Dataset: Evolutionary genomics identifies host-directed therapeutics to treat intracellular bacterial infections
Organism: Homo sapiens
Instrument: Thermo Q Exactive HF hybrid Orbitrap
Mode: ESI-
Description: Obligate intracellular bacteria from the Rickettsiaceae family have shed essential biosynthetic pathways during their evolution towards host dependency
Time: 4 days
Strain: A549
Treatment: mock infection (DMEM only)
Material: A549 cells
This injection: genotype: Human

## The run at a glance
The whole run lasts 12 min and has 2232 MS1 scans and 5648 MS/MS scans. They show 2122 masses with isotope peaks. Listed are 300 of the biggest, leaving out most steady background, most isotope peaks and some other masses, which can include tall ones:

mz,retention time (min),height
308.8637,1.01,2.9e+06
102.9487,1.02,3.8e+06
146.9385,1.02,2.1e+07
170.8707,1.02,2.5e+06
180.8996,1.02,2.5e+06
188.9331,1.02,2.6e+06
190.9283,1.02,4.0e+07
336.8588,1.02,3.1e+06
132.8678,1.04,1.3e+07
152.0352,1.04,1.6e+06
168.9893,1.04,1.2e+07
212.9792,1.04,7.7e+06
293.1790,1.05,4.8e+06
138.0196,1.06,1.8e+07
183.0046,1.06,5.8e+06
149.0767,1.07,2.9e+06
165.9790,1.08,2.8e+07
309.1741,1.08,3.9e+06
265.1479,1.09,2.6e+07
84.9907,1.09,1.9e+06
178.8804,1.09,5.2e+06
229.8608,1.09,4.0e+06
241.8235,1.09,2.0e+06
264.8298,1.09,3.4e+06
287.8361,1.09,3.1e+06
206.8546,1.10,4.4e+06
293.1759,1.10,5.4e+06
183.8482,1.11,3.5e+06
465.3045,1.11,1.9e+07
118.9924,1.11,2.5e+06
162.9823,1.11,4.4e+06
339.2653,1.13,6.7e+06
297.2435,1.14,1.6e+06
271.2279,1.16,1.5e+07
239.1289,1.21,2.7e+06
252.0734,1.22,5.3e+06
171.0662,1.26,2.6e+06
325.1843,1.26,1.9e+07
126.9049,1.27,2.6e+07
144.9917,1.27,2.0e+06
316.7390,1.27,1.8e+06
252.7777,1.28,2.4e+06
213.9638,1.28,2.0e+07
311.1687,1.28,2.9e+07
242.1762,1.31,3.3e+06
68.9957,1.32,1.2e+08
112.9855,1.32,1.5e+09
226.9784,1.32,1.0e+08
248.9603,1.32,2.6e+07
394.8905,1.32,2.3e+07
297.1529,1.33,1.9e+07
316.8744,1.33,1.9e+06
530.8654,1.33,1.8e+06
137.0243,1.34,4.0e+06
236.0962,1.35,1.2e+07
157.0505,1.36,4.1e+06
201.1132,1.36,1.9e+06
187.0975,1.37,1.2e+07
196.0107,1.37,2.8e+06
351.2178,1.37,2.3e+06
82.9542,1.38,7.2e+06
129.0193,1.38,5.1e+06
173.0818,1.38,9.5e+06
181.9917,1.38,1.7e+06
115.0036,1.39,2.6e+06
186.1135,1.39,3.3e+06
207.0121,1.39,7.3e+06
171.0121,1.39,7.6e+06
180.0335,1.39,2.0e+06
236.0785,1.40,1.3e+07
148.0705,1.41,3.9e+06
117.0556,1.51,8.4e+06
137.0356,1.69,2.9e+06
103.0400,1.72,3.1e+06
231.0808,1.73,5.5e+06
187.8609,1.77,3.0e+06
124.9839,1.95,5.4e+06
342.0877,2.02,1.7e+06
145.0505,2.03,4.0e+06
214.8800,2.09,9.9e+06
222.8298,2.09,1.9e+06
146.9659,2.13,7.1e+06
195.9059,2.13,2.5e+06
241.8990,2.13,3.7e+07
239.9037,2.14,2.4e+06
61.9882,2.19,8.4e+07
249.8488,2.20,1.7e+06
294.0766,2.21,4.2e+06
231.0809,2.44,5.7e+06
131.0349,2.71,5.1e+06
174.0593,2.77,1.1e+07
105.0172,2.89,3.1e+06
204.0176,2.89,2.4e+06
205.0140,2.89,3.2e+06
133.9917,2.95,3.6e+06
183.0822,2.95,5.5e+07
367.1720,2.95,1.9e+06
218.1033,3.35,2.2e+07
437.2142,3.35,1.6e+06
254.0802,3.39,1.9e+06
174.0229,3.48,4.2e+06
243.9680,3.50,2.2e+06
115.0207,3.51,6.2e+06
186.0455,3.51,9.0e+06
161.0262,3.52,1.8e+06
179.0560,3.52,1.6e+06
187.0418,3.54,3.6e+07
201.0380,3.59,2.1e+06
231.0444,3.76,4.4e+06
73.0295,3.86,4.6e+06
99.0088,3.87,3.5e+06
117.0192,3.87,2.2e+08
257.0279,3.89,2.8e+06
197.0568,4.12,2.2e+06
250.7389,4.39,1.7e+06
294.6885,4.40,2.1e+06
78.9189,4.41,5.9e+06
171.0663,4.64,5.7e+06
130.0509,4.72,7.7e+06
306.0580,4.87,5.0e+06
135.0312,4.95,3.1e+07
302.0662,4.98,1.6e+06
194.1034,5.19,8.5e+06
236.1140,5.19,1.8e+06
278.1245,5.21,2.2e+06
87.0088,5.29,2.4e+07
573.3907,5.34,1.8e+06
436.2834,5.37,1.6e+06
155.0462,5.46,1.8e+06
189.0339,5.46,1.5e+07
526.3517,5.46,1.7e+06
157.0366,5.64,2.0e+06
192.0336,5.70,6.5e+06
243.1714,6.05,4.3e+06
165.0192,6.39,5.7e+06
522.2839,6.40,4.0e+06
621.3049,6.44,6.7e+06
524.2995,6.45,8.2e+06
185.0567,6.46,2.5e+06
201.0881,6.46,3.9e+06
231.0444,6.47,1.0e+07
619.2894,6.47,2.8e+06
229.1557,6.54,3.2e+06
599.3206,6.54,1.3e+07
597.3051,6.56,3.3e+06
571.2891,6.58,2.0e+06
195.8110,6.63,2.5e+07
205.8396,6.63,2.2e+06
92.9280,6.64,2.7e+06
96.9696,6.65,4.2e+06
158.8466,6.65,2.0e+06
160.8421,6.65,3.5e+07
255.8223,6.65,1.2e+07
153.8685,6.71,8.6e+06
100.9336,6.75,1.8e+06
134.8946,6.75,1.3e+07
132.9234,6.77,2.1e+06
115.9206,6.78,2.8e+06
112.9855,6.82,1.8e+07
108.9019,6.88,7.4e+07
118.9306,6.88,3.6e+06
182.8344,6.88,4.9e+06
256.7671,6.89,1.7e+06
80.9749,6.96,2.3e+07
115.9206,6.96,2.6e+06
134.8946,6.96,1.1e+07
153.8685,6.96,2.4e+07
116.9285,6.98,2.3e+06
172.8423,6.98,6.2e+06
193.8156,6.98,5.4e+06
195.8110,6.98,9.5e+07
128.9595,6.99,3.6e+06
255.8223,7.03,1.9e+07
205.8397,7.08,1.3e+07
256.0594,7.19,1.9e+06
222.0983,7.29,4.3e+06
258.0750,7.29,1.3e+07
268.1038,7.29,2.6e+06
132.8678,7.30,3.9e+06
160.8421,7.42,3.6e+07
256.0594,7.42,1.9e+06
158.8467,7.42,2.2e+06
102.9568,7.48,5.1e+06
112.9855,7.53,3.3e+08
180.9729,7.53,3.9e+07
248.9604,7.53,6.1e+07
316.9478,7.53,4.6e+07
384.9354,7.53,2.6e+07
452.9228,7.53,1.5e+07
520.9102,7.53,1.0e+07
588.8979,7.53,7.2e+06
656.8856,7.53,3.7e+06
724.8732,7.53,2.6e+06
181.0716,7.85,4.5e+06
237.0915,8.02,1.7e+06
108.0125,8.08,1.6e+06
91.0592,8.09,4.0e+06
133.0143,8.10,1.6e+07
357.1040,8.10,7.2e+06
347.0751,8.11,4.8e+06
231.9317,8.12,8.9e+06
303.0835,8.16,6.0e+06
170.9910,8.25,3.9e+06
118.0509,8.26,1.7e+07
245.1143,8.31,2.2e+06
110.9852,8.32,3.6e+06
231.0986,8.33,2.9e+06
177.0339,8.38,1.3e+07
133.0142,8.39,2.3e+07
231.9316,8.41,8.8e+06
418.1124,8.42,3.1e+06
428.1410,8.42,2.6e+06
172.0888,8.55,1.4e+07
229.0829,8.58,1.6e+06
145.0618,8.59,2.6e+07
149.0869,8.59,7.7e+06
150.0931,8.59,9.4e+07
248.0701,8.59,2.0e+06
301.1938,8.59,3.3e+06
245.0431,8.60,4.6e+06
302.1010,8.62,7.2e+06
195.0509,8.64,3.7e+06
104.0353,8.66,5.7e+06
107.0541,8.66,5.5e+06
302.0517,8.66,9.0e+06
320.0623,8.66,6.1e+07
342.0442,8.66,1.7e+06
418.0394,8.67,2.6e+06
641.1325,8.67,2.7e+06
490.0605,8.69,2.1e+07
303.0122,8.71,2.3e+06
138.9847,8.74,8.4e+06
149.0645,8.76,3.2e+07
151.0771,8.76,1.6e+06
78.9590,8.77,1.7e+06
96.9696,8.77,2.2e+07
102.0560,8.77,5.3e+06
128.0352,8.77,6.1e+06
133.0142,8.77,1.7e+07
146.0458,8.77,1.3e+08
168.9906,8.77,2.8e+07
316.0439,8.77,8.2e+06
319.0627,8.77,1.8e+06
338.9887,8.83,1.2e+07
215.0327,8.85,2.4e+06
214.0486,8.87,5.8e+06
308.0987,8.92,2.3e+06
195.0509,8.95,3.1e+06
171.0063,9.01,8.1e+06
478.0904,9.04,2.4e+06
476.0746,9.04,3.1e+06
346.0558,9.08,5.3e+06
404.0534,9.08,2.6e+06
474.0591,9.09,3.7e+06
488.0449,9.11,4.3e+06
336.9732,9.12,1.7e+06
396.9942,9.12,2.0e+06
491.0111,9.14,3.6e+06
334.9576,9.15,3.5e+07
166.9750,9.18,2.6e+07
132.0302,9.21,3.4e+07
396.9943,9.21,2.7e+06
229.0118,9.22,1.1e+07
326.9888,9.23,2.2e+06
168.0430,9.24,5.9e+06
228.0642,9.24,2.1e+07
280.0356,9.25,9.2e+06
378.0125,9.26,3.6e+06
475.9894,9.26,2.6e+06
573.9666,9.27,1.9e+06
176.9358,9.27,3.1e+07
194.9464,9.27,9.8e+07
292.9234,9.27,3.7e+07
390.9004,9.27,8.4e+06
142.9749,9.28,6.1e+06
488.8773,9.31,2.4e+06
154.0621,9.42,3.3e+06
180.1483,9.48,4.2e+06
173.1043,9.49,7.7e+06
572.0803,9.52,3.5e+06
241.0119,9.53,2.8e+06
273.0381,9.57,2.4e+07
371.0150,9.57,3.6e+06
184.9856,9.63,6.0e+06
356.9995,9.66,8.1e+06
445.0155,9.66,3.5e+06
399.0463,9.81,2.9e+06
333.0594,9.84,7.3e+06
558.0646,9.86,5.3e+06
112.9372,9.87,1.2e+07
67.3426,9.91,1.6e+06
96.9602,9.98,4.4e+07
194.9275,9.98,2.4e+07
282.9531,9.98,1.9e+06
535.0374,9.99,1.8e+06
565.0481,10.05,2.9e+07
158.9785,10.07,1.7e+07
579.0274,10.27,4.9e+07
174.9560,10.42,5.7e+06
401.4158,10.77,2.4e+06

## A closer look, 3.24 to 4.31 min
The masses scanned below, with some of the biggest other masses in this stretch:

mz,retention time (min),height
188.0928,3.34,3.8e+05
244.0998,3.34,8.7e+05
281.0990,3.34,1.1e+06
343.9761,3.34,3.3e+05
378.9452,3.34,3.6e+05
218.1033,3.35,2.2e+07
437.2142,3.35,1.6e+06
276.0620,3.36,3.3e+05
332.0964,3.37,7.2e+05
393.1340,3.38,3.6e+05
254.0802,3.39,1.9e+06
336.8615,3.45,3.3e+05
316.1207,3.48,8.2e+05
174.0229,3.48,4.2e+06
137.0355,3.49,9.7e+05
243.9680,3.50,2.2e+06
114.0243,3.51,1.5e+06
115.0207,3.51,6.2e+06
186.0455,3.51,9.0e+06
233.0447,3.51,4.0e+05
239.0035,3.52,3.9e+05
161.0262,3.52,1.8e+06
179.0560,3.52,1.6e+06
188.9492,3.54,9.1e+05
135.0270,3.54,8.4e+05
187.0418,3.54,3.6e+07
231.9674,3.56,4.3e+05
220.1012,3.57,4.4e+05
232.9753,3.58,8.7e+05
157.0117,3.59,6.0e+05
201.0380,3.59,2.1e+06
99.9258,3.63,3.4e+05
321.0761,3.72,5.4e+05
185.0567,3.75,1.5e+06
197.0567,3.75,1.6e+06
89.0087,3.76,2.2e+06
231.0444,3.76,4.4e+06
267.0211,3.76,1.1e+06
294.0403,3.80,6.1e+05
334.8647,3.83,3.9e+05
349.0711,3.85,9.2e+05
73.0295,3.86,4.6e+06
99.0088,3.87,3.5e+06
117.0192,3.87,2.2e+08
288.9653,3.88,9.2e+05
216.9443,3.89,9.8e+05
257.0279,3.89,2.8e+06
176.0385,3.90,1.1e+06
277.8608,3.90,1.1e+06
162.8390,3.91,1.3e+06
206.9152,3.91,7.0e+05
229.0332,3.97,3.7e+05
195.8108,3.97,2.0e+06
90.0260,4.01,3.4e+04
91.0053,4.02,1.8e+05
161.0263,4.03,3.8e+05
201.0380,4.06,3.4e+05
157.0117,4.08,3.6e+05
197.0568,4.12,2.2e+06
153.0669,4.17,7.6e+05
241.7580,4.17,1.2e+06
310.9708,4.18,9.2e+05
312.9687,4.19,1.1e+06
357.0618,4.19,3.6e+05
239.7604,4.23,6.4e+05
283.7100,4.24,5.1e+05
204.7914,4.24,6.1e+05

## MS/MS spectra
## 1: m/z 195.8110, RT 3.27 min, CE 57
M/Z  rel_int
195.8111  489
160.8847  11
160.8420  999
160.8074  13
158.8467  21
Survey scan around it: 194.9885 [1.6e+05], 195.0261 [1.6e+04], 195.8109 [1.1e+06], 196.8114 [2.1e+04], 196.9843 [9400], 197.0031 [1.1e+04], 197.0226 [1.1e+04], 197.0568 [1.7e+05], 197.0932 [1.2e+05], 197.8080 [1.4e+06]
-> Likely inorganic or metal-containing ion.

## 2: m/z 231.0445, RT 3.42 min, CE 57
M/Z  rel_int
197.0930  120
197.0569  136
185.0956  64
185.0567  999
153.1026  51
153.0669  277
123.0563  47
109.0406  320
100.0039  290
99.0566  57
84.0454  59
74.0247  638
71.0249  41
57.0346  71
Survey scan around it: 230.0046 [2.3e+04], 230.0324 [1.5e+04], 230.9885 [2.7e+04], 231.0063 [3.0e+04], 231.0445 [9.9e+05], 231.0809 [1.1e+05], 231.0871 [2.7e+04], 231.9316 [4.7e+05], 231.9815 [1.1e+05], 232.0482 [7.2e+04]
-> C8H11N2O4S-; most likely C8H12N2O4S as [M-H]-. No structure assigned.
Annotated peaks: 197.0569: C8H9N2O4- (loss of H2S) | 185.0567: C7H9N2O4- (loss of CH2S) | 153.0669: C7H9N2O2- (loss of CH2O2S) | 123.0563: C6H7N2O- | 109.0406: C5H5N2O- | 100.0039: C3H2NO3- | 99.0566: C4H7N2O- | 84.0454: C4H6NO- | 74.0247: C2H4NO2- | 71.0249: C2H3N2O- | 57.0346: C3H5O-
Chance of each structure for C8H12N2O4S [M-H]-: 0.47 2-[(3-acetyl-1,3-thiazolidine-4-carbonyl)amino]acetic acid, CC(=O)N1CSCC1C(=O)NCC(=O)O | 0.53 other

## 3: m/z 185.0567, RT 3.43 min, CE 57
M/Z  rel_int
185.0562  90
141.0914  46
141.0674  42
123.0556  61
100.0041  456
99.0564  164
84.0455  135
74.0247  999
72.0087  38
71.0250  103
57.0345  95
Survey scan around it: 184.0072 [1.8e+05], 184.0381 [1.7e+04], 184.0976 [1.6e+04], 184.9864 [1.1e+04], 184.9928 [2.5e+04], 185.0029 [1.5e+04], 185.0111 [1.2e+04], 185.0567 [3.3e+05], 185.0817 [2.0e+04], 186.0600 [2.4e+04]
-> Elutes with scan 2, whose fragments include this mass, so it may be a piece formed before the scan. Going by this scan only: Composition C7H9N2O4-; not identified further. Possibly formed in the source.
Annotated peaks: 185.0562: precursor | 141.0674: C6H9N2O2- (loss of CO2) | 123.0556: C6H7N2O- (loss of CH2O3) | 100.0041: C3H2NO3- (loss of C4H7NO) | 99.0564: C4H7N2O- (loss of C3H2O3) | 84.0455: C4H6NO- | 74.0247: C2H4NO2- | 71.0250: C2H3N2O- | 57.0345: C3H5O-

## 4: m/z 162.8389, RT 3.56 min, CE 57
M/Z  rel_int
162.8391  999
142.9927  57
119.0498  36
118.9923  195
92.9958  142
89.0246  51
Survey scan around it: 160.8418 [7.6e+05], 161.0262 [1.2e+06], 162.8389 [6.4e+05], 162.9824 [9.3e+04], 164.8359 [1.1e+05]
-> No formula scored well. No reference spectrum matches.

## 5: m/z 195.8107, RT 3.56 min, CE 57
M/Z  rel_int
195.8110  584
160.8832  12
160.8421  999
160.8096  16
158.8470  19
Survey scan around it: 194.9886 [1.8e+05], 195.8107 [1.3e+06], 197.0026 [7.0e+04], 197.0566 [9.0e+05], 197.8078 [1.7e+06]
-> Likely inorganic or metal-containing ion.

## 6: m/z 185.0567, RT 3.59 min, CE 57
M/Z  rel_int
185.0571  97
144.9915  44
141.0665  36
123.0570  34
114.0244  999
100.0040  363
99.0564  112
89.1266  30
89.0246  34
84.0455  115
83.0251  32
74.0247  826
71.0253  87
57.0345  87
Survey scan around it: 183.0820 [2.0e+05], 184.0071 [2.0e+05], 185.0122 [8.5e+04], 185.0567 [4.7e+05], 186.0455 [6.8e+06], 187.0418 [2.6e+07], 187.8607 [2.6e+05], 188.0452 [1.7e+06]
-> Comes out with scan 2, whose fragments include this mass, so it may be a piece broken off in the ion source. Without that clue: Composition C7H9N2O4-; not identified further. Possibly formed in the source.
Annotated peaks: 185.0571: precursor | 100.0040: C3H2NO3- (loss of C4H7NO) | 99.0564: C4H7N2O- (loss of C3H2O3) | 84.0455: C4H6NO- | 74.0247: C2H4NO2- | 71.0253: C2H3N2O- | 57.0345: C3H5O-

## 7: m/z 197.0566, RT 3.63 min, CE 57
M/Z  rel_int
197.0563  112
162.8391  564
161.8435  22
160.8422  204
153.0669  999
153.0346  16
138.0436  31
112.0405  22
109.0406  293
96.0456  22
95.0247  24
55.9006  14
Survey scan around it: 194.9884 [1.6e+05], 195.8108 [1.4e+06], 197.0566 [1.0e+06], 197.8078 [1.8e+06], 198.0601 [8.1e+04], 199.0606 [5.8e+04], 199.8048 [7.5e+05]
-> This mass peaks at the same time as that of scan 2, whose fragments include this mass, so it may be a piece formed before the scan. From this scan alone: Best ion formula, uncertain: C8H9N2O4-.
Annotated peaks: 197.0563: precursor | 153.0669: C7H9N2O2- (loss of CO2) | 109.0406: C5H5N2O- (loss of C3H4O3)

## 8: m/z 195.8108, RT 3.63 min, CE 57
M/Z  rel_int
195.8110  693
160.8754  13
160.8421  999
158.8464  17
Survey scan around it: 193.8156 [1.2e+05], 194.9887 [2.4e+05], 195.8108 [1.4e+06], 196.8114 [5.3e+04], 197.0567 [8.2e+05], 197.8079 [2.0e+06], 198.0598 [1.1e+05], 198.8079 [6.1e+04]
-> Likely inorganic or metal-containing ion. This scan alone may not settle the call.

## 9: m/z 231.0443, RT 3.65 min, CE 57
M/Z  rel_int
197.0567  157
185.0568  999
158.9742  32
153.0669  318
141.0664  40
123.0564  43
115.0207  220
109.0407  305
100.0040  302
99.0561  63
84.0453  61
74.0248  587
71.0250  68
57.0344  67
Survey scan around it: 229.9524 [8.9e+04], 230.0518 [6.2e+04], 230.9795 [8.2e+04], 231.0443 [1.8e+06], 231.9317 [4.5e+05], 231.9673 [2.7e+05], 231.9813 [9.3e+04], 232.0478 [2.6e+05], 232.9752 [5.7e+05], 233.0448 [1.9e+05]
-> C8H11N2O4S-; most likely C8H12N2O4S as [M-H]-. No structure assigned.
Annotated peaks: 197.0567: C8H9N2O4- (loss of H2S) | 185.0568: C7H9N2O4- (loss of CH2S) | 153.0669: C7H9N2O2- (loss of CH2O2S) | 123.0564: C6H7N2O- | 109.0407: C5H5N2O- | 100.0040: C3H2NO3- | 99.0561: C4H7N2O- | 84.0453: C4H6NO- | 74.0248: C2H4NO2- | 71.0250: C2H3N2O- | 57.0344: C3H5O-
Chance of each structure for C8H12N2O4S [M-H]-: 0.47 2-[(3-acetyl-1,3-thiazolidine-4-carbonyl)amino]acetic acid, CC(=O)N1CSCC1C(=O)NCC(=O)O | 0.53 other

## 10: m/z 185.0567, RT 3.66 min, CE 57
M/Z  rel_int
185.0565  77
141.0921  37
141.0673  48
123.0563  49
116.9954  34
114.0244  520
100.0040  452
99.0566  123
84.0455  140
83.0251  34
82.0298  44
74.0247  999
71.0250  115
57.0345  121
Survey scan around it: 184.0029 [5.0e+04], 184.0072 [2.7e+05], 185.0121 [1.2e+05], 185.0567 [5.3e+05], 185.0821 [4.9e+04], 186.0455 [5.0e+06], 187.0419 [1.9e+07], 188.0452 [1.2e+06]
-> This mass peaks at the same time as that of scan 2, whose fragments include this mass, so it may be a piece broken off in the ion source. Without that clue: Composition C7H9N2O4-; not identified further. Possibly formed in the source.
Annotated peaks: 185.0565: precursor | 141.0673: C6H9N2O2- (loss of CO2) | 123.0563: C6H7N2O- (loss of CH2O3) | 100.0040: C3H2NO3- (loss of C4H7NO) | 99.0566: C4H7N2O- (loss of C3H2O3) | 84.0455: C4H6NO- | 82.0298: C4H4NO- | 74.0247: C2H4NO2- | 71.0250: C2H3N2O- | 57.0345: C3H5O-

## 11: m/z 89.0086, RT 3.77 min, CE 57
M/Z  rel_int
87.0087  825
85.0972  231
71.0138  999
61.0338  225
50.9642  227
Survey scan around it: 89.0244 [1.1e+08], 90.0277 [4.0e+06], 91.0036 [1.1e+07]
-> No formula scored well. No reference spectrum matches. The spectrum may be mixed.

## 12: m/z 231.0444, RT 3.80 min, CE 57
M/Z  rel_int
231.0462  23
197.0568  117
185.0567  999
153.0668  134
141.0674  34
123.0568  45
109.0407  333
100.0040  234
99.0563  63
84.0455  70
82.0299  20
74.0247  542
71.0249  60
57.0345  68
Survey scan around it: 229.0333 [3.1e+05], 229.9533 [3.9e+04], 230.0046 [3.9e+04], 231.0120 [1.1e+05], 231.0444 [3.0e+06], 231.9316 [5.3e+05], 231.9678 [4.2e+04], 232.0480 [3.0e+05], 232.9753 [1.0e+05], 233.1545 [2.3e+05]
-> Composition C8H11N2O4S-; not identified further.
Annotated peaks: 231.0462: precursor | 197.0568: C8H9N2O4- (loss of H2S) | 185.0567: C7H9N2O4- (loss of CH2S) | 153.0668: C7H9N2O2- (loss of CH2O2S) | 123.0568: C6H7N2O- | 109.0407: C5H5N2O- | 100.0040: C3H2NO3- | 99.0563: C4H7N2O- | 84.0455: C4H6NO- | 74.0247: C2H4NO2- | 71.0249: C2H3N2O- | 57.0345: C3H5O-

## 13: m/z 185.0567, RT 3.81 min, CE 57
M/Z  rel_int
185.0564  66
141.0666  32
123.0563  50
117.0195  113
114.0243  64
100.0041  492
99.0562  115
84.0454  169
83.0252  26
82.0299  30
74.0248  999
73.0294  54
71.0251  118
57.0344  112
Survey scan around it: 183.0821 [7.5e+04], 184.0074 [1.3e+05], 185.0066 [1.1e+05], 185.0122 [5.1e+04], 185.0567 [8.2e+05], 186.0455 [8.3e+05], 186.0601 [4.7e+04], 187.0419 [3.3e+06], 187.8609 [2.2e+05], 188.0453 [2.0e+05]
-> This mass peaks at the same time as that of scan 2, which has this ion among its fragments, so it may be a piece formed before the scan. Going by this scan only: Composition C7H9N2O4-; not identified further. Likely class: Carboxylic acids and derivatives. Possibly formed in the source.
Annotated peaks: 185.0564: precursor | 123.0563: C6H7N2O- (loss of CH2O3) | 117.0195: C4H5O4- (loss of C3H4N2) | 100.0041: C3H2NO3- (loss of C4H7NO) | 99.0562: C4H7N2O- (loss of C3H2O3) | 84.0454: C4H6NO- | 74.0248: C2H4NO2- | 73.0294: C3H5O2- | 71.0251: C2H3N2O- | 57.0344: C3H5O-

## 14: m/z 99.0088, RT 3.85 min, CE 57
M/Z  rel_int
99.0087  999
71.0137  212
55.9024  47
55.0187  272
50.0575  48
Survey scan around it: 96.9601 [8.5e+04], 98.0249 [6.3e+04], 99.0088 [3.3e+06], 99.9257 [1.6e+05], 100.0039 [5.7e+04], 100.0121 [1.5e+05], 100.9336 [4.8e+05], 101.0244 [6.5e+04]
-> C4H3O3-; most likely C4H4O3 as [M-H]-. No structure assigned.
Annotated peaks: 99.0087: precursor | 71.0137: C3H3O2- (loss of CO) | 55.0187: C3H3O- (loss of CO2)
Chance of each structure for C4H4O3 [M-H]-: 0.39 Succinic anhydride, O=C1CCC(=O)O1 | 0.09 3-acetyloxiran-2-one, CC(=O)C1OC1=O | 0.52 other

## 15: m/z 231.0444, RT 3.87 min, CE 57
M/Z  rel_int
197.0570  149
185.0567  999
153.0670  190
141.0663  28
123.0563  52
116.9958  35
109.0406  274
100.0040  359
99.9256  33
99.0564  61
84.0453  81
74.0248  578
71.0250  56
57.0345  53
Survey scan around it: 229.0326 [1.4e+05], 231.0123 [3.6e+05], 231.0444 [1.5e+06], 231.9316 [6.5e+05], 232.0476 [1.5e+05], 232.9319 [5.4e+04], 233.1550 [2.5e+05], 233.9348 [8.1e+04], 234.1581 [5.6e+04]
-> C8H11N2O4S-; most likely C8H12N2O4S as [M-H]-. No structure assigned.
Annotated peaks: 197.0570: C8H9N2O4- (loss of H2S) | 185.0567: C7H9N2O4- (loss of CH2S) | 153.0670: C7H9N2O2- (loss of CH2O2S) | 123.0563: C6H7N2O- | 109.0406: C5H5N2O- | 100.0040: C3H2NO3- | 99.0564: C4H7N2O- | 84.0453: C4H6NO- | 74.0248: C2H4NO2- | 71.0250: C2H3N2O- | 57.0345: C3H5O-
Chance of each structure for C8H12N2O4S [M-H]-: 0.47 2-[(3-acetyl-1,3-thiazolidine-4-carbonyl)amino]acetic acid, CC(=O)N1CSCC1C(=O)NCC(=O)O | 0.53 other

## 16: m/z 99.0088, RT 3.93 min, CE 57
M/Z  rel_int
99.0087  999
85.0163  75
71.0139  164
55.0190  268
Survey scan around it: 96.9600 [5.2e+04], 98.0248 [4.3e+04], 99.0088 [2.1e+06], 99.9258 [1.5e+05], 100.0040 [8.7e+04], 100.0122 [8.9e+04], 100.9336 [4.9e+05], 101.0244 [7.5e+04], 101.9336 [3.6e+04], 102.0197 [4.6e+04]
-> C4H3O3-; most likely C4H4O3 as [M-H]-. No structure assigned.
Annotated peaks: 99.0087: precursor | 71.0139: C3H3O2- (loss of CO) | 55.0190: C3H3O- (loss of CO2)
Chance of each structure for C4H4O3 [M-H]-: 0.39 Succinic anhydride, O=C1CCC(=O)O1 | 0.08 4-oxooxetane-2-carbaldehyde, O=CC1CC(=O)O1 | 0.53 other

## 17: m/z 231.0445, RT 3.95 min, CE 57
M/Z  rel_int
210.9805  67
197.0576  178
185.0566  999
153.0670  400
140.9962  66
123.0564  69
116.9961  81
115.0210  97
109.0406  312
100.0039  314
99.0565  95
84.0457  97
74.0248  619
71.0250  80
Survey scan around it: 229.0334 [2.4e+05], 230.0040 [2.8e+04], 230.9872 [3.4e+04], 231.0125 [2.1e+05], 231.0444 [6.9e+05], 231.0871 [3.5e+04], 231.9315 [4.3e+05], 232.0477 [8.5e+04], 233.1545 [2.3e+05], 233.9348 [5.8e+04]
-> C8H11N2O4S-; most likely C8H12N2O4S as [M-H]-. No structure assigned.
Annotated peaks: 197.0576: C8H9N2O4- (loss of H2S) | 185.0566: C7H9N2O4- (loss of CH2S) | 153.0670: C7H9N2O2- (loss of CH2O2S) | 123.0564: C6H7N2O- | 109.0406: C5H5N2O- | 100.0039: C3H2NO3- | 99.0565: C4H7N2O- | 84.0457: C4H6NO- | 74.0248: C2H4NO2- | 71.0250: C2H3N2O-
Chance of each structure for C8H12N2O4S [M-H]-: 0.47 2-[(3-acetyl-1,3-thiazolidine-4-carbonyl)amino]acetic acid, CC(=O)N1CSCC1C(=O)NCC(=O)O | 0.53 other

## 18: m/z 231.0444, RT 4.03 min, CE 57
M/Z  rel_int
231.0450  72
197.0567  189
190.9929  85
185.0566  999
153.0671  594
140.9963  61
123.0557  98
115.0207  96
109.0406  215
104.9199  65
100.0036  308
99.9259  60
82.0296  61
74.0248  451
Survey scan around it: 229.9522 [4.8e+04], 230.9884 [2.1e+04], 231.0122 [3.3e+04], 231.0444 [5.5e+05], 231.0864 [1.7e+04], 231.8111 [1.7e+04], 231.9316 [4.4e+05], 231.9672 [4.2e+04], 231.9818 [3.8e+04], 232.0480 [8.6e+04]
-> C8H11N2O4S-; most likely C8H12N2O4S as [M-H]-. No structure assigned. Likely class: Carboxylic acids and derivatives.
Annotated peaks: 231.0450: precursor | 197.0567: C8H9N2O4- (loss of H2S) | 185.0566: C7H9N2O4- (loss of CH2S) | 153.0671: C7H9N2O2- (loss of CH2O2S) | 123.0557: C6H7N2O- | 109.0406: C5H5N2O- | 100.0036: C3H2NO3- | 82.0296: C4H4NO- | 74.0248: C2H4NO2-
Chance of each structure for C8H12N2O4S [M-H]-: 0.46 2-[(3-acetyl-1,3-thiazolidine-4-carbonyl)amino]acetic acid, CC(=O)N1CSCC1C(=O)NCC(=O)O | 0.54 other

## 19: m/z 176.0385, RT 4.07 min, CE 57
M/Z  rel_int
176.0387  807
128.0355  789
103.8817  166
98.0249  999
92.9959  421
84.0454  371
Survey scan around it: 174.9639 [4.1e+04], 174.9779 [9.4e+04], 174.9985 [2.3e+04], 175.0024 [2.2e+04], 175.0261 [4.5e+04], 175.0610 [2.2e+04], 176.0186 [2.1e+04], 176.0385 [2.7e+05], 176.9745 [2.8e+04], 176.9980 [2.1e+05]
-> Composition C6H10NO3S-; not identified further. Likely class: Carboxylic acids and derivatives.
Annotated peaks: 176.0387: precursor | 128.0355: C5H6NO3- (loss of CH4S) | 98.0249: C4H4NO2- (loss of C2H6OS) | 84.0454: C4H6NO- (loss of C2H4O2S)

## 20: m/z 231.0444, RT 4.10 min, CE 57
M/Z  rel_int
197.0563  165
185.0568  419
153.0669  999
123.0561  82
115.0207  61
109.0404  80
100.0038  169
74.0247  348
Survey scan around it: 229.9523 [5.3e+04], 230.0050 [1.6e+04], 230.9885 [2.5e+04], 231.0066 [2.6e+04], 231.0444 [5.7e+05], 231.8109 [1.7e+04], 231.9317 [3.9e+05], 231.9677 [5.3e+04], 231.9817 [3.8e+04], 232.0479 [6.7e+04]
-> C8H11N2O4S-; most likely C8H12N2O4S as [M-H]-. No structure assigned.
Annotated peaks: 197.0563: C8H9N2O4- (loss of H2S) | 185.0568: C7H9N2O4- (loss of CH2S) | 153.0669: C7H9N2O2- (loss of CH2O2S) | 123.0561: C6H7N2O- | 109.0404: C5H5N2O- | 100.0038: C3H2NO3- | 74.0247: C2H4NO2-

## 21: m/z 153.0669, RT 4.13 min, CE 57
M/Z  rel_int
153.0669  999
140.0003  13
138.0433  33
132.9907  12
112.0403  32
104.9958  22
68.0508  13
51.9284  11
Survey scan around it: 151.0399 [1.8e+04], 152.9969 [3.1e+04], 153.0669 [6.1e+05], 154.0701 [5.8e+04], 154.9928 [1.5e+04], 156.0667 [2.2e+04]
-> C7H9N2O2-; most likely C7H10N2O2 as [M-H]-. No structure assigned.
Annotated peaks: 153.0669: precursor | 138.0433: C6H6N2O2-• | 112.0403: C5H6NO2- (loss of C2H3N) | 68.0508: C4H6N- (loss of C3H3NO2)

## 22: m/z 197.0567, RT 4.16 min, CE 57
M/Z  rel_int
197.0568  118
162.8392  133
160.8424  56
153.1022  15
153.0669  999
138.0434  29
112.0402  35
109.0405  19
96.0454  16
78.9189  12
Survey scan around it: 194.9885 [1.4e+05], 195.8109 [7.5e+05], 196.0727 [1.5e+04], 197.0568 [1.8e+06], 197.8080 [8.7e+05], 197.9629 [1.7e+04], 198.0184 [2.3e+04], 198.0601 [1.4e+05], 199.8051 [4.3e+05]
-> Best ion formula, uncertain: C8H9N2O4-.
Annotated peaks: 197.0568: precursor | 153.0669: C7H9N2O2- (loss of CO2)

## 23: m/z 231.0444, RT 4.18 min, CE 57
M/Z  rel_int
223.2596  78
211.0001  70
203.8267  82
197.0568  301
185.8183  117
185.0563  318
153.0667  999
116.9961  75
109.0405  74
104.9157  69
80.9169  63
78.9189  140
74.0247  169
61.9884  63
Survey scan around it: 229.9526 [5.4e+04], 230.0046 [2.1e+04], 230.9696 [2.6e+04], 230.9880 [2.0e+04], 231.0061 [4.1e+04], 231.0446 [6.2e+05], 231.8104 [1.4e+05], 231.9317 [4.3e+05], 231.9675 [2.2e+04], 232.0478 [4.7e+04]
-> C8H11N2O4S-; most likely C8H12N2O4S as [M-H]-. No structure assigned.
Annotated peaks: 197.0568: C8H9N2O4- (loss of H2S) | 185.0563: C7H9N2O4- (loss of CH2S) | 153.0667: C7H9N2O2- (loss of CH2O2S) | 109.0405: C5H5N2O- | 74.0247: C2H4NO2-

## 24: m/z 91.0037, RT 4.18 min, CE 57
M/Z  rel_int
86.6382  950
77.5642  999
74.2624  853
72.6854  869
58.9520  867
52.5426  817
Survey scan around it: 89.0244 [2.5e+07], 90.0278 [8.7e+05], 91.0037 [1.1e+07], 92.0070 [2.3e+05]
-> Best ion formula, uncertain: C2H3O4-. This scan alone may not settle the call. Much of the strong signal is not assigned to this ion.

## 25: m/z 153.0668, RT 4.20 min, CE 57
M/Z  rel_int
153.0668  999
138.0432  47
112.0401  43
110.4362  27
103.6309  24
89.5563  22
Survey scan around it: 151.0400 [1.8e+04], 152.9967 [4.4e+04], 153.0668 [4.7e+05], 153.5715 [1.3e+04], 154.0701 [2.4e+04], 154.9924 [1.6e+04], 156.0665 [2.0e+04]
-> Comes out with scan 22, whose fragments include this mass, so it may be a piece formed before the scan. Without that clue: C7H9N2O2-; most likely C7H10N2O2 as [M-H]-. No structure assigned. This scan alone may not settle the call.
Annotated peaks: 153.0668: precursor | 138.0432: C6H6N2O2-• | 112.0401: C5H6NO2- (loss of C2H3N)

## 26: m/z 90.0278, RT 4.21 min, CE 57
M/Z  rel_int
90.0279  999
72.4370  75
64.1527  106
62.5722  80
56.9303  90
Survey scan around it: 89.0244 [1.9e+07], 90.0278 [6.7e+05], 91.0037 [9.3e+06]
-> Best ion formula, uncertain: C3H5O3-. The selected precursor is its M+1 isotope peak.

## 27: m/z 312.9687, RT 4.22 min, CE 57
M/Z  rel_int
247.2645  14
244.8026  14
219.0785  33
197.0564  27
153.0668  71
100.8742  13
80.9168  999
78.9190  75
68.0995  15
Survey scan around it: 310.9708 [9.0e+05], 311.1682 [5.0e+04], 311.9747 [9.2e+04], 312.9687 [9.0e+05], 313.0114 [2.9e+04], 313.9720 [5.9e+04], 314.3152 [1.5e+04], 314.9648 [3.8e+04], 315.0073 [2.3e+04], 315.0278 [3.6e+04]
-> Likely inorganic or metal-containing ion.

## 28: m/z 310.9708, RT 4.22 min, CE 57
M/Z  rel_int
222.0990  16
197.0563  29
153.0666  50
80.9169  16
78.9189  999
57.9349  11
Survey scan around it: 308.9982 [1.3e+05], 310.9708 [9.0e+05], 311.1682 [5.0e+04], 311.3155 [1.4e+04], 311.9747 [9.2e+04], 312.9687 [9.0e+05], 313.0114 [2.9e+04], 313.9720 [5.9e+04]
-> Likely inorganic or metal-containing ion.

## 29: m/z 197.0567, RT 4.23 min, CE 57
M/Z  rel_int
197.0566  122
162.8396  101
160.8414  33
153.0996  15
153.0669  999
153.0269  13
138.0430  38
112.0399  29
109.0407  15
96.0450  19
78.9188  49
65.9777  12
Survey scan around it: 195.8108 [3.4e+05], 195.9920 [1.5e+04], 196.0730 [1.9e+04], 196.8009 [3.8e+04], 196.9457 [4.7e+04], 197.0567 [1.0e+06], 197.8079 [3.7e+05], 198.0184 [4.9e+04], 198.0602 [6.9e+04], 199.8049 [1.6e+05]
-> Best ion formula, uncertain: C8H9N2O4-.
Annotated peaks: 197.0566: precursor | 153.0669: C7H9N2O2- (loss of CO2)

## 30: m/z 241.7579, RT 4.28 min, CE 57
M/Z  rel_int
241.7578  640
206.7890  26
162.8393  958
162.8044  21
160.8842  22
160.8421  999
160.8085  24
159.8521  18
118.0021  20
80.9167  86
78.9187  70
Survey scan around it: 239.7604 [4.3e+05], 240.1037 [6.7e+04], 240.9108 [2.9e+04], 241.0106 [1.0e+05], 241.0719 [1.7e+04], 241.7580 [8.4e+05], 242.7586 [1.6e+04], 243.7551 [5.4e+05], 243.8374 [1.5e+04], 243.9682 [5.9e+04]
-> Likely inorganic or metal-containing ion.

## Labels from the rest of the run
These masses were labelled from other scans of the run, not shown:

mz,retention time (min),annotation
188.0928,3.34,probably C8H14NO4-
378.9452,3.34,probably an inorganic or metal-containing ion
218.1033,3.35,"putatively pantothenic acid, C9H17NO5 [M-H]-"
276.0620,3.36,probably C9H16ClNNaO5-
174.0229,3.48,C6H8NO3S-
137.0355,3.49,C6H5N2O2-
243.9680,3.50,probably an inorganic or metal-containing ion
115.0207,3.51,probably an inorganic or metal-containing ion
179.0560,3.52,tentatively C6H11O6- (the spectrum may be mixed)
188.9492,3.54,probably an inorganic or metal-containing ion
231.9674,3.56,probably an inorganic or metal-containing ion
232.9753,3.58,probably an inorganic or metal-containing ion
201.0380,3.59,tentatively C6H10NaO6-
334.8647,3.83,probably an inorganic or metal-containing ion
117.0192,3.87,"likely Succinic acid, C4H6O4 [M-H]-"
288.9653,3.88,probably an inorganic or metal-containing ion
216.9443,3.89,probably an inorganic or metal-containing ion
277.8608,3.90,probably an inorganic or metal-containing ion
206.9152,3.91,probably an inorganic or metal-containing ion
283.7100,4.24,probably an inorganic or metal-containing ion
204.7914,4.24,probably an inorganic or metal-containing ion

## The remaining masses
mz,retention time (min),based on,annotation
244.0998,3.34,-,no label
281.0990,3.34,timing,probably [M+NO3]- of the molecule that gives 218.1033 (putatively pantothenic acid)
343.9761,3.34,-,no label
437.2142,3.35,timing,probably [2M-H]- of the molecule that gives 218.1033 (putatively pantothenic acid)
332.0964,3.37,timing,probably [M+CF3COO]- of the molecule that gives 218.1033 (putatively pantothenic acid)
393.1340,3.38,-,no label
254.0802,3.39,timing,probably [M+Cl]- of the molecule that gives 218.1033 (putatively pantothenic acid)
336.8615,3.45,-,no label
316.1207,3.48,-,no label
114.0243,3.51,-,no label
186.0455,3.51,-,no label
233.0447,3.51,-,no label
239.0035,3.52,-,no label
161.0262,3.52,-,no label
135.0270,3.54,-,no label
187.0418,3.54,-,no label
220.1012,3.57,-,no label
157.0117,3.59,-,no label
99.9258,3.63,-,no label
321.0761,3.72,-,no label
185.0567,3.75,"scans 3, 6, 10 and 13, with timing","C7H9N2O4-, probably an in-source fragment of the molecule that gives 231.0444 (C8H12N2O4S)"
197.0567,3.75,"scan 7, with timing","C8H9N2O4-, probably an in-source fragment of the molecule that gives 231.0444 (C8H12N2O4S)"
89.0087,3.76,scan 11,no label
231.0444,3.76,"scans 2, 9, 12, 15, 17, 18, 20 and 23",probably C8H12N2O4S [M-H]-
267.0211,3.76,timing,probably [M+Cl]- of the molecule that gives 231.0444 (C8H12N2O4S)
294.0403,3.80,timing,probably [M+NO3]- of the molecule that gives 231.0444 (C8H12N2O4S)
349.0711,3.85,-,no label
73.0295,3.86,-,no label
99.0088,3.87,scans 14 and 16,probably C4H4O3 [M-H]-
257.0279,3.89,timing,probably [2M+Na-2H]- of the molecule that gives 117.0192 (likely Succinic acid)
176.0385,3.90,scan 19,C6H10NO3S-
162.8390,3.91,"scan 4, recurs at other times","no label (perhaps background, or a peak's tail)"
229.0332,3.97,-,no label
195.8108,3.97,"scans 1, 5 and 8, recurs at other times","probably an inorganic or metal-containing ion (perhaps background, or a peak's tail)"
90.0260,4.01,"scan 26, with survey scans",probably an isotope peak of 89.0218
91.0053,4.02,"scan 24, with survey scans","probably an isotope peak of 89.0087, and not the ion that its scan alone suggests"
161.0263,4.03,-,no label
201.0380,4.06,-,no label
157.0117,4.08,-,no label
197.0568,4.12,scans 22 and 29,tentatively C8H9N2O4-
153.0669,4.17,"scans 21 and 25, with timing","C7H9N2O2-, probably an in-source fragment of the molecule that gives 197.0568 (tentatively C8H9N2O4-)"
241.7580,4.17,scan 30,probably an inorganic or metal-containing ion
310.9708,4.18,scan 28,probably an inorganic or metal-containing ion
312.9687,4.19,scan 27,probably an inorganic or metal-containing ion
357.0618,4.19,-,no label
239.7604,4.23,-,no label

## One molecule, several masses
- At 3.35 min, 5 masses probably come from one molecule, putatively pantothenic acid (C9H17NO5): 218.1033 [M-H]-, 254.0802 [M+Cl]-, 281.0990 [M+NO3]-, 332.0964 [M+CF3COO]- and 437.2142 [2M-H]-.
- At 3.76 min, 5 masses probably come from one molecule, C8H12N2O4S: 231.0444 [M-H]-, 267.0211 [M+Cl]-, 294.0403 [M+NO3]-, 185.0567 fragment and 197.0567 fragment.
- At 3.87 min, 2 masses probably come from one molecule, likely Succinic acid (C4H6O4): 117.0192 [M-H]- and 257.0279 [2M+Na-2H]-.